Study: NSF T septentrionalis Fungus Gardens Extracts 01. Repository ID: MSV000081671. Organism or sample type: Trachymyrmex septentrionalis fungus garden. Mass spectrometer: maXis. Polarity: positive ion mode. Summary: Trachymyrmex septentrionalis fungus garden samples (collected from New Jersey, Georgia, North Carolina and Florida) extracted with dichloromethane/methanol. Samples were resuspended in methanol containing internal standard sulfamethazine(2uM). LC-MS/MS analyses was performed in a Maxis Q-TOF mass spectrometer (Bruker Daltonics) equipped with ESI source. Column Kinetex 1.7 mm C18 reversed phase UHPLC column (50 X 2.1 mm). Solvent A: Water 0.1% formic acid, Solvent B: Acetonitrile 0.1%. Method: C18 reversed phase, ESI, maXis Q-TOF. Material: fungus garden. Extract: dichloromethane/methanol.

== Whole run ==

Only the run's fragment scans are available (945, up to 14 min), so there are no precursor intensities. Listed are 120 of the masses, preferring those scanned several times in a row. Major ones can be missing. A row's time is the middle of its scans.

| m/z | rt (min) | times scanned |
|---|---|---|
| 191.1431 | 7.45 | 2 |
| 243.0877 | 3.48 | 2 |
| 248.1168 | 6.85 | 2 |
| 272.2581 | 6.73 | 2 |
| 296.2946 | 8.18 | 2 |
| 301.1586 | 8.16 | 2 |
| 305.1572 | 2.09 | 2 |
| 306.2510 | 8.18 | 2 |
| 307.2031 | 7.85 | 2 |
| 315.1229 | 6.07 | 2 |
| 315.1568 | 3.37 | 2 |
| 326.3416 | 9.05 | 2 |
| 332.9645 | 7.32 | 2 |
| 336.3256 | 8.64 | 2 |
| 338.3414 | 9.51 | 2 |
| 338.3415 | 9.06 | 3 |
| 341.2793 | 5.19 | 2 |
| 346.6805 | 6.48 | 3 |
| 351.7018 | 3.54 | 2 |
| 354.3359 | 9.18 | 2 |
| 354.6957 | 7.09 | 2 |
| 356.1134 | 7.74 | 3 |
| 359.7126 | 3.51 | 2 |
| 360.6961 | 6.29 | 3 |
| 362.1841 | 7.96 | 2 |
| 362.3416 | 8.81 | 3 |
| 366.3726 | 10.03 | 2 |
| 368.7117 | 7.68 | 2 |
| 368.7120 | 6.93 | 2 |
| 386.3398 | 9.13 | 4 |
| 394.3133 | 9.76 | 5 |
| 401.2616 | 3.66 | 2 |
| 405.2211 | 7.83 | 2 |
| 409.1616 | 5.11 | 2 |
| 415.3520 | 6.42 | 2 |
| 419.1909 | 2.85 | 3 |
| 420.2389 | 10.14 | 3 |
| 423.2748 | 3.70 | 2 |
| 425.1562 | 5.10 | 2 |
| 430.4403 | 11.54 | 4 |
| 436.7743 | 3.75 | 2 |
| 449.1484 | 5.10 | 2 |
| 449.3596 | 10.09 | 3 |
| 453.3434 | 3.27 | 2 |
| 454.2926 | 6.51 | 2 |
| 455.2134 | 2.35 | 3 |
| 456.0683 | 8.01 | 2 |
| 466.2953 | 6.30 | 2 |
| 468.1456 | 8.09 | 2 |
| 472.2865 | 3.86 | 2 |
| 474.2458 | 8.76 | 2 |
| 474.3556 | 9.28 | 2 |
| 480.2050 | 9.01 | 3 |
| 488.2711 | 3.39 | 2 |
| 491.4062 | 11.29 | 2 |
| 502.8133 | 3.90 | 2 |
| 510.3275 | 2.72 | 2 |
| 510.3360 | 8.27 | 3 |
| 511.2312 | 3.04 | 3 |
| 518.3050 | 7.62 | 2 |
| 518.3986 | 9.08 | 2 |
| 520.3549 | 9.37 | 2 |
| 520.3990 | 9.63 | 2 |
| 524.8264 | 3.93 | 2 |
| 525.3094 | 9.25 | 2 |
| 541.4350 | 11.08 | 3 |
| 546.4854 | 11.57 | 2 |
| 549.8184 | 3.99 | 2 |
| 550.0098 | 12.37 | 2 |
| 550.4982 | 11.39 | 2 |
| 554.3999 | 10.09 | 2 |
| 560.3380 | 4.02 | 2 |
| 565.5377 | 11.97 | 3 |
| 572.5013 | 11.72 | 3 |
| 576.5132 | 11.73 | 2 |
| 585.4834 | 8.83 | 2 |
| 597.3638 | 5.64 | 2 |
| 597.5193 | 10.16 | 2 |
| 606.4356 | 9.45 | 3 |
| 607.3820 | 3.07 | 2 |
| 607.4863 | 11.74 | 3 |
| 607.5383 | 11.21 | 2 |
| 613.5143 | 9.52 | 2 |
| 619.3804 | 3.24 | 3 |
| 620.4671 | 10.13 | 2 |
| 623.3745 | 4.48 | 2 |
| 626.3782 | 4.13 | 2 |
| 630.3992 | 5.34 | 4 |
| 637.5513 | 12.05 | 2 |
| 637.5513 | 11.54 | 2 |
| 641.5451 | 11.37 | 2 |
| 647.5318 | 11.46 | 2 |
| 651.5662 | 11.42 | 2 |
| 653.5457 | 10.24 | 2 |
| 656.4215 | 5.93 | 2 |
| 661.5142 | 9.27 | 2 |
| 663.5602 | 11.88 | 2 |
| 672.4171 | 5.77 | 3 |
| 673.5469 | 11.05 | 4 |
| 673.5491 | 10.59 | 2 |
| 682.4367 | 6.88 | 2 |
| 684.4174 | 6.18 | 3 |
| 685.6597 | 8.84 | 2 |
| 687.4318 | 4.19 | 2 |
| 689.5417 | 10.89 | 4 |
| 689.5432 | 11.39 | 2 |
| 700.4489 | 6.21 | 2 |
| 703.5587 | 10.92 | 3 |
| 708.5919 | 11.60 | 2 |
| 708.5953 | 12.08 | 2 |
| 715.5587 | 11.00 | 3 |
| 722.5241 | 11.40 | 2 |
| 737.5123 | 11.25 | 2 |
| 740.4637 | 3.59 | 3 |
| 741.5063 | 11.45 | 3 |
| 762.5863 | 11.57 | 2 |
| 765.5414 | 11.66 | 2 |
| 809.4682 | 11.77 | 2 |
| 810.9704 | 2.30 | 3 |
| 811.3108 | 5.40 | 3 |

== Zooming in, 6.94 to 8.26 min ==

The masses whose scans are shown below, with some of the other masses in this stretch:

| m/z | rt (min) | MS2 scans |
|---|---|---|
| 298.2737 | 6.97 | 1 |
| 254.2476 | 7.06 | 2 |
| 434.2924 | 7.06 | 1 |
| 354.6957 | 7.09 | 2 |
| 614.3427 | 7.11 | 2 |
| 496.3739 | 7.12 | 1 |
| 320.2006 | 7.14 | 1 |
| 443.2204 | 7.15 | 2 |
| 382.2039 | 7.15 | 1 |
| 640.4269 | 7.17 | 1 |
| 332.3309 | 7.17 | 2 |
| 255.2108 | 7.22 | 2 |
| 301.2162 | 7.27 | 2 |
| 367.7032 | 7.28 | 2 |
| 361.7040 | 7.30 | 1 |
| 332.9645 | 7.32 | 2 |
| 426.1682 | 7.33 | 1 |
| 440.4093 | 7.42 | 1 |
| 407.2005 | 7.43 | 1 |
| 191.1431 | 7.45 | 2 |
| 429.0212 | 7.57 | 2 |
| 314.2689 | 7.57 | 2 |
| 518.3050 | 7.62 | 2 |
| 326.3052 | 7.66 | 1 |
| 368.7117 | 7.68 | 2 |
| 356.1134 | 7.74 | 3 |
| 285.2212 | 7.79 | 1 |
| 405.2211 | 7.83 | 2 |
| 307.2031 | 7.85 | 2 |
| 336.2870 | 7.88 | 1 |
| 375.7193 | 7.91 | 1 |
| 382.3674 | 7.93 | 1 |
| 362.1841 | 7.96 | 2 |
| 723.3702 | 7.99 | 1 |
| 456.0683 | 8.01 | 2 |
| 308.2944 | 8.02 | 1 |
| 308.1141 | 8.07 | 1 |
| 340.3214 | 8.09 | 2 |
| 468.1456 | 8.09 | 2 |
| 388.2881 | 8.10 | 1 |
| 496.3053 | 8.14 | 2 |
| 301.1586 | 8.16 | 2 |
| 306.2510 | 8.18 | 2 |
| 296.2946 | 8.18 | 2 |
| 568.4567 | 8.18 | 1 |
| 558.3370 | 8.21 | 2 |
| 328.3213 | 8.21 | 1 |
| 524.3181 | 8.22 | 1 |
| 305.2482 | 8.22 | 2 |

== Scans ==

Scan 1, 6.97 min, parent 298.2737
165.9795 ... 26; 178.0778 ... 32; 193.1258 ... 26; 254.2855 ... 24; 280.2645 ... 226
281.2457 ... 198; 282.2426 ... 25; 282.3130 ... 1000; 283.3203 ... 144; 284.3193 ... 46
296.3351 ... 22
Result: Best ion formula, uncertain: C18H36NO2+. Some main peaks are unassigned, so the spectrum may be mixed.

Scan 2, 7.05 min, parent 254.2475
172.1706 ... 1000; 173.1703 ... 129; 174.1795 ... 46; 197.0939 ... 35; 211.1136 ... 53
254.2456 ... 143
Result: The ion is C16H32NO+. A better scan would help confirm this.

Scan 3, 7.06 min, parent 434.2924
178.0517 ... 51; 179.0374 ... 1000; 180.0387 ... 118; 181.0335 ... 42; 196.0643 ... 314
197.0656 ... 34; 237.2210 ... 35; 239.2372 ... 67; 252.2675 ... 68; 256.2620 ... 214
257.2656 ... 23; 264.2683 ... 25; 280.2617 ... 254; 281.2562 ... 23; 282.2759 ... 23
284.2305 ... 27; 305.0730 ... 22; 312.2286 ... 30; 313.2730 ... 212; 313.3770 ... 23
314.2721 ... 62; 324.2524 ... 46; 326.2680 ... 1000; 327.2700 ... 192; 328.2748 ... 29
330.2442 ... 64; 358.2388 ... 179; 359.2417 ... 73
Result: Ion C22H44NO5S+, likely [M+H]+ of C22H43NO5S; structure open. Likely class: Carboxylic acids and derivatives.
Fragment ions:
- 330.2442 C18H36NO2S+
- 326.2680 C19H36NO3+
- 324.2524 C19H34NO3+
- 313.2730 C19H37O3+
- 252.2675 C17H34N+
- 239.2372 C16H31O+
- 196.0643 C6H14NO4S+
- 179.0374 C6H11O4S+

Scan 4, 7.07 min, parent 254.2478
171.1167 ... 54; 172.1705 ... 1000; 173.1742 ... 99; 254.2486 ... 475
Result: The ion is C16H32NO+. A better scan would help confirm this.

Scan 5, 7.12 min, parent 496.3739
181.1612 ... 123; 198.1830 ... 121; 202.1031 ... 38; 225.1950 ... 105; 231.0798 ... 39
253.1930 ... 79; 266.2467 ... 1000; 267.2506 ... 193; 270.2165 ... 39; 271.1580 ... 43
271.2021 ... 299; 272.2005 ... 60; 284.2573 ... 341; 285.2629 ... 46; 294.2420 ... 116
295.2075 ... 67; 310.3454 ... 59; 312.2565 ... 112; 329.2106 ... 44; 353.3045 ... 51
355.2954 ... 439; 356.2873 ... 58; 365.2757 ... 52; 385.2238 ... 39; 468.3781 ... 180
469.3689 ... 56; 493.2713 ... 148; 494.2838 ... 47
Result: Ion C27H50N3O5+, likely [M+H]+ of C27H49N3O5; structure open. Likely class: Peptidomimetics.
Fragment ions:
- 468.3781 C26H50N3O4+
- 355.2954 C20H39N2O3+
- 353.3045 C22H41O3+
- 310.3454 C21H44N+
- 294.2420 C18H32NO2+
- 284.2573 C17H34NO2+
- 272.2005 C18H26NO+
- 271.2021 C14H27N2O3+
- 266.2467 C17H32NO+
- 225.1950 C13H25N2O+

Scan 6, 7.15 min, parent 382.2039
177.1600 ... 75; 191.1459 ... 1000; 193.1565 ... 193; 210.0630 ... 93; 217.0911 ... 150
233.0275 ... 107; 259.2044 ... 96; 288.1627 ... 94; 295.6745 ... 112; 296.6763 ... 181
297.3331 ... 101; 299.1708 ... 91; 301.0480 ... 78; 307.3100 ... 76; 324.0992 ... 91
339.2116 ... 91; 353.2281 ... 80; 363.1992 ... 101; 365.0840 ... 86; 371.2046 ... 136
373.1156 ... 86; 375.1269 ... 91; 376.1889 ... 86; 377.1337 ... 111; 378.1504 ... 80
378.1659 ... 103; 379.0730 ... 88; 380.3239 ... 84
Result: Best ion formula, uncertain: C20H32NO4S+.
Fragment ions:
- 288.1627 C14H26NO3S+
- 259.2044 C18H27O+
- 217.0911 C13H15NS+•
- 191.1459 C10H23OS+

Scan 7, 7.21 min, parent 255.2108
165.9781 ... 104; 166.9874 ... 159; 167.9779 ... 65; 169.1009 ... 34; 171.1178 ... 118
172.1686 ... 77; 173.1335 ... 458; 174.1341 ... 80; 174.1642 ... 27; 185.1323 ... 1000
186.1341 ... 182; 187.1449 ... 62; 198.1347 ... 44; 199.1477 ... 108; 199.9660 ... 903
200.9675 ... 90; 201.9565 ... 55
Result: Best ion formula, uncertain: C19H27+. May be an in-source fragment.

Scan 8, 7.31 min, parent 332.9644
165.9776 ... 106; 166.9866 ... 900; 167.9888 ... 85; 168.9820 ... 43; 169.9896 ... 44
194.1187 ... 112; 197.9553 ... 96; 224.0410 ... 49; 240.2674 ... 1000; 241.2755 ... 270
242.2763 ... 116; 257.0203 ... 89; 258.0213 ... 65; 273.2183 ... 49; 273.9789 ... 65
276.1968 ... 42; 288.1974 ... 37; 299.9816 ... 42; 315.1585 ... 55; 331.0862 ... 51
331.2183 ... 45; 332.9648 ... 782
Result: Likely inorganic or metal-containing ion. A better scan would help confirm this.

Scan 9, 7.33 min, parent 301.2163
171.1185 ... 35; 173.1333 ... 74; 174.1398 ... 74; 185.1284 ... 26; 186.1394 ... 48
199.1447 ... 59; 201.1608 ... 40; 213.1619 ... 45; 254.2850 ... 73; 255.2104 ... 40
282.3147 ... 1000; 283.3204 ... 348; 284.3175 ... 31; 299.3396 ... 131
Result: The ion is C20H29O2+. A better scan would help confirm this. Some main peaks are unassigned, so the spectrum may be mixed.

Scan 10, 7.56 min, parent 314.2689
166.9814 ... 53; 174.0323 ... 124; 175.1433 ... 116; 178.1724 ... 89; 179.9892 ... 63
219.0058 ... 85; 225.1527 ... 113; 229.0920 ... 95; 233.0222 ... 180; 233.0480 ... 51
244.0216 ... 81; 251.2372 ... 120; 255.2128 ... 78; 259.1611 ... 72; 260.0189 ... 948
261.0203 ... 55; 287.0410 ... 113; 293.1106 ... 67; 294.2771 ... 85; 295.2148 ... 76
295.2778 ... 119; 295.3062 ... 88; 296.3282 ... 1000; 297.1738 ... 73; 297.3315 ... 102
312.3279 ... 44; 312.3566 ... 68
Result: Best ion formula, uncertain: C18H36NO3+. Some main peaks are unassigned, so the spectrum may be mixed.

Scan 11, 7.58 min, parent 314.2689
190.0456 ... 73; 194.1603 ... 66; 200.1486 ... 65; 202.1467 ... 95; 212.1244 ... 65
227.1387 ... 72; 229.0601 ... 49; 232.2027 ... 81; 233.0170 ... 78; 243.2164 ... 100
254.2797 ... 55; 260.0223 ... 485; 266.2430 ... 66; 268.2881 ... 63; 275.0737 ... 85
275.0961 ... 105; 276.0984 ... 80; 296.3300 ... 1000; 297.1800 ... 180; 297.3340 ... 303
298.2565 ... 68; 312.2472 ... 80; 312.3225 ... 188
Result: Best ion formula, uncertain: C18H36NO3+. Some main peaks are unassigned, so the spectrum may be mixed.

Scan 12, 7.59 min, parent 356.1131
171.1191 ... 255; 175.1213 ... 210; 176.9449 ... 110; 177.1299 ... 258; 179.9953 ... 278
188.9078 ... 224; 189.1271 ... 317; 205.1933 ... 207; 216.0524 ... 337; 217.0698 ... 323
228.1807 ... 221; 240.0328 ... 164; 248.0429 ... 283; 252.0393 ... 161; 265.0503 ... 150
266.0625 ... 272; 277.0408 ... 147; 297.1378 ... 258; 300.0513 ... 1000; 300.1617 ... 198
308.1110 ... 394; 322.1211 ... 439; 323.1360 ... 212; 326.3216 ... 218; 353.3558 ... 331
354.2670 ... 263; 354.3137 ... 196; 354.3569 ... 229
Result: Losses from the precursor: CH4S to 308.1110, C4H8 to 300.0513, C3H9NO2 to 265.0503.

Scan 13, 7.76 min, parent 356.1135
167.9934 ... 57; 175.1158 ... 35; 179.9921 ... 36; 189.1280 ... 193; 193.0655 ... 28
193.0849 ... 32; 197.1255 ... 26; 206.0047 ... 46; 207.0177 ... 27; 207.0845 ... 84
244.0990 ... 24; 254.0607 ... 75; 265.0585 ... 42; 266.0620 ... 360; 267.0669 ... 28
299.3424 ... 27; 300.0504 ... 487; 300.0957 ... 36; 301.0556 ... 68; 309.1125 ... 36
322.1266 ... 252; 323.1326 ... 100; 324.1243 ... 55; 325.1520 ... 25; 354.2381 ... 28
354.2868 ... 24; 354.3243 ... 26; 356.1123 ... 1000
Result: Ion C20H22NOS2+, likely [M+H]+ of C20H21NOS2; structure open.
Fragment ions:
- 356.1123 C20H22NOS2+ (precursor)
- 322.1266 C20H20NOS+
- 300.0504 C16H14NOS2+
- 266.0620 C16H12NOS+
- 207.0845 C12H15OS+
- 193.0655 C14H9O+
- 189.1280 C13H17O+
- 167.9934 C7H6NS2+

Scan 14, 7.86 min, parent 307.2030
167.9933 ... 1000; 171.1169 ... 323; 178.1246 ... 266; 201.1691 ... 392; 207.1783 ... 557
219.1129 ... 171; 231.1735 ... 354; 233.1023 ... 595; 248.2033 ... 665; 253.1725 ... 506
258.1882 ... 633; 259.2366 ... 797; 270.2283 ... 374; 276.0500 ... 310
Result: Losses from the precursor: 3 H2O to 253.1725.

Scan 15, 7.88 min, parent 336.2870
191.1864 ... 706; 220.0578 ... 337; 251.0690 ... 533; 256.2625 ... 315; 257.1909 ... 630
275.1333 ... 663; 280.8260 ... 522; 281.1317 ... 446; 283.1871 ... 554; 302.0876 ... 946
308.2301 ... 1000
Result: The ion is C19H39NNaO2+. This ion alone may not settle the call.

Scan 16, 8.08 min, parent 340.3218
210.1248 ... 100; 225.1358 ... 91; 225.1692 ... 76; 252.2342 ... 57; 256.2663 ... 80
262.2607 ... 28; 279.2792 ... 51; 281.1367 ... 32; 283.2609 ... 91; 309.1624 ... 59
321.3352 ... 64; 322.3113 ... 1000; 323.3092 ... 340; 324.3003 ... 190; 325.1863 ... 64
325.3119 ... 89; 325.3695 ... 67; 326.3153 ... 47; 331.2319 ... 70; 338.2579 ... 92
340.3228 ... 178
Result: The ion is C21H42NO2+. A better scan would help confirm this.
Fragment ions:
- 340.3228 C21H42NO2+ (precursor)
- 322.3113 C21H40NO+

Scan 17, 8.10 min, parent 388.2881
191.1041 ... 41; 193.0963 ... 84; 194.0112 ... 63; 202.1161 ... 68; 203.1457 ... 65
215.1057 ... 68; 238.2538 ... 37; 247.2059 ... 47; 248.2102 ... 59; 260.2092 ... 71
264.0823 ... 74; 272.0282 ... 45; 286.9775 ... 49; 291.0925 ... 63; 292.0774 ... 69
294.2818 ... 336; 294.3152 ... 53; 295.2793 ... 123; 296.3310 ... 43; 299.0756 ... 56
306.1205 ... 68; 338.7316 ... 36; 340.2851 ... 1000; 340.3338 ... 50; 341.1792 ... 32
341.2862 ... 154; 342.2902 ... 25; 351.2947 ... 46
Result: Best ion formula, uncertain: C21H42NO3S+. Likely class: Carboxylic acids and derivatives.
Fragment ions:
- 340.2851 C20H38NO3+
- 296.3310 C20H42N+
- 294.3152 C20H40N+
- 203.1457 C11H23OS+
Ranked candidates for C21H41NO3S [M+H]+:
- 2-(octadecanoylamino)-3-sulfanylpropanoic acid, CCCCCCCCCCCCCCCCCC(=O)NC(CS)C(=O)O, p=12%
- Met-C16:0, CCCCCCCCCCCCCCCC(=O)NC(CCSC)C(=O)O, p=5%
- not listed, p=83%

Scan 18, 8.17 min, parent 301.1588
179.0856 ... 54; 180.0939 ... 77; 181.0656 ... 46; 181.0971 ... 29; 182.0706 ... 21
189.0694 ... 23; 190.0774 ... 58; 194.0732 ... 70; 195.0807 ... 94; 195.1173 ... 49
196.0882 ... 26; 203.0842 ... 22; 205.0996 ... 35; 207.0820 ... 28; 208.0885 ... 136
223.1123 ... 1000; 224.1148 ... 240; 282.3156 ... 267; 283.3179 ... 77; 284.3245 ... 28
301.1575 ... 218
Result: Ion C22H21O+, likely [M+H]+ of C22H20O; structure open.
Fragment ions:
- 301.1575 C22H21O+ (precursor)
- 223.1123 C16H15O+
- 208.0885 C15H12O+•
- 195.1173 C15H15+
- 195.0807 C14H11O+
- 181.0656 C13H9O+
- 179.0856 C14H11+

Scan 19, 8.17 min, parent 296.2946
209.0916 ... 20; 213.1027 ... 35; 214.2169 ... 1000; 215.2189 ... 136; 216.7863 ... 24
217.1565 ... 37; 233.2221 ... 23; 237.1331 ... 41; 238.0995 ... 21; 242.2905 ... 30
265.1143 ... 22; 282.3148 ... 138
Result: The ion is C19H38NO+.
Fragment ions:
- 214.2169 C13H28NO+

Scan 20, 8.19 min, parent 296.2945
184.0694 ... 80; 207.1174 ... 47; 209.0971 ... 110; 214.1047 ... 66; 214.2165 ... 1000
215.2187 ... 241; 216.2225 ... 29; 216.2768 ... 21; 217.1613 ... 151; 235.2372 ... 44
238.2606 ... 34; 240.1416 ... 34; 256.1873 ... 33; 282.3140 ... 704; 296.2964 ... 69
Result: Best ion formula, uncertain: C19H38NO+. A better scan would help confirm this. Some main peaks are unassigned, so the spectrum may be mixed.

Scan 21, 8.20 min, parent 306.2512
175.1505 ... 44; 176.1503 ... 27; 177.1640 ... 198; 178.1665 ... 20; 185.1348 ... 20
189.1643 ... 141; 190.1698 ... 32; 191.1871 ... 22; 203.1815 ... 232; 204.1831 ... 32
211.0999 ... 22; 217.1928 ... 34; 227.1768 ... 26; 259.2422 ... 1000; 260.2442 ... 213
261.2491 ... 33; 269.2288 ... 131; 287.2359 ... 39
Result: Best ion formula, uncertain: C20H33O2+. The selected precursor is its M+1 isotope peak.

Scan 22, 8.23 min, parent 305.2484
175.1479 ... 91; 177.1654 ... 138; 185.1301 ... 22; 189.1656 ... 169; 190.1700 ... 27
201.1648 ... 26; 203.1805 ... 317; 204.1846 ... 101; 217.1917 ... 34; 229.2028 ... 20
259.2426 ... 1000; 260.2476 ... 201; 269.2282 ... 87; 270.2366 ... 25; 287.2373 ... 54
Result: Ion C20H33O2+, likely [M+H]+ of C20H32O2; structure open. A better scan would help confirm this.
Fragment ions:
- 287.2373 C20H31O+
- 259.2426 C19H31+
- 175.1479 C13H19+
Ranked candidates for C20H32O2 [M+H]+:
- 8(14)-Abietenic acid, CC(C)C1C=C2CCC3C(C)(C(=O)O)CCCC3(C)C2CC1, p=13%
- Dihydroisopimaric acid, CCC1(C)CCC2C(=CCC3C(C)(C(=O)O)CCCC23C)C1, p=8%
- 8-Abietenic acid, CC(C)C1CCC2=C(CCC3C(C)(C(=O)O)CCCC23C)C1, p=4%
- not listed, p=75%

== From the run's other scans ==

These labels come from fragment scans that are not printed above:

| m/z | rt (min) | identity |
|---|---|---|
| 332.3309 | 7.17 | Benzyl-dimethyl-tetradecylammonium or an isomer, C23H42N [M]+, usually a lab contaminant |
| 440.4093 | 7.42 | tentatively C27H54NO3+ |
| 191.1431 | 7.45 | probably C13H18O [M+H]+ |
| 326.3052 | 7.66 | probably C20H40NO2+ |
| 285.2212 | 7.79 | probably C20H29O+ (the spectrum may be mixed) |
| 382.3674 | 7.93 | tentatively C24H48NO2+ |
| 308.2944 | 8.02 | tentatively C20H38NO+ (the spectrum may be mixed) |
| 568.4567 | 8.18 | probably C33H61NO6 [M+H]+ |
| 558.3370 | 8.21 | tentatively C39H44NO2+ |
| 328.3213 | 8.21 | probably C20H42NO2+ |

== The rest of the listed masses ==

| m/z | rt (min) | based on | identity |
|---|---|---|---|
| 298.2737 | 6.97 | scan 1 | tentatively C18H36NO2+ (the spectrum may be mixed) |
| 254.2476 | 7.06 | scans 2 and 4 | probably C16H32NO+ |
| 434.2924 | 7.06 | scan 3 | probably C22H43NO5S [M+H]+ |
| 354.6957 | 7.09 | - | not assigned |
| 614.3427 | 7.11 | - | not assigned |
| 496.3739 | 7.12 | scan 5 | probably C27H49N3O5 [M+H]+ |
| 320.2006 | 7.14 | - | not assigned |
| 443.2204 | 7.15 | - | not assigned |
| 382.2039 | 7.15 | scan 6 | tentatively C20H32NO4S+ |
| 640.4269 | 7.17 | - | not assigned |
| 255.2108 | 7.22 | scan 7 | tentatively C19H27+ |
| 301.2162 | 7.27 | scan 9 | probably C20H29O2+ (the spectrum may be mixed) |
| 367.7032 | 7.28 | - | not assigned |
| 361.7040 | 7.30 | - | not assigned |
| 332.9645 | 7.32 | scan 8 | probably an inorganic or metal-containing ion |
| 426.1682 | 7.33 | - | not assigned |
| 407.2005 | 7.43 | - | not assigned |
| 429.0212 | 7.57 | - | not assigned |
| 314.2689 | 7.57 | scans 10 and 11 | tentatively C18H36NO3+ (the spectrum may be mixed) |
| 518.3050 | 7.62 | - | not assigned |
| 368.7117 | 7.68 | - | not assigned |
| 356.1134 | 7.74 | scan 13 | probably C20H21NOS2 [M+H]+ |
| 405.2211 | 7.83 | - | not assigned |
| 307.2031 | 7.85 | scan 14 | not assigned |
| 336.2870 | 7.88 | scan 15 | probably C19H39NNaO2+ |
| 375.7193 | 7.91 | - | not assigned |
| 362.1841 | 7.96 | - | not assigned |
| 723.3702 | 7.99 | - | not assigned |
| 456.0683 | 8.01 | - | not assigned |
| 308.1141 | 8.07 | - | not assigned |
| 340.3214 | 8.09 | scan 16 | probably C21H42NO2+ |
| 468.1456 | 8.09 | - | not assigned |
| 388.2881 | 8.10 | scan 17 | tentatively C21H42NO3S+ |
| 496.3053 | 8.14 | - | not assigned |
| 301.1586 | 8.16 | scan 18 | probably C22H20O [M+H]+ |
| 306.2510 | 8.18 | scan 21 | perhaps an isotope peak of C20H33O2+ |
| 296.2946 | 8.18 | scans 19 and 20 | C19H38NO+ |
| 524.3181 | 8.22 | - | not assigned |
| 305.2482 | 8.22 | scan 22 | probably C20H32O2 [M+H]+ |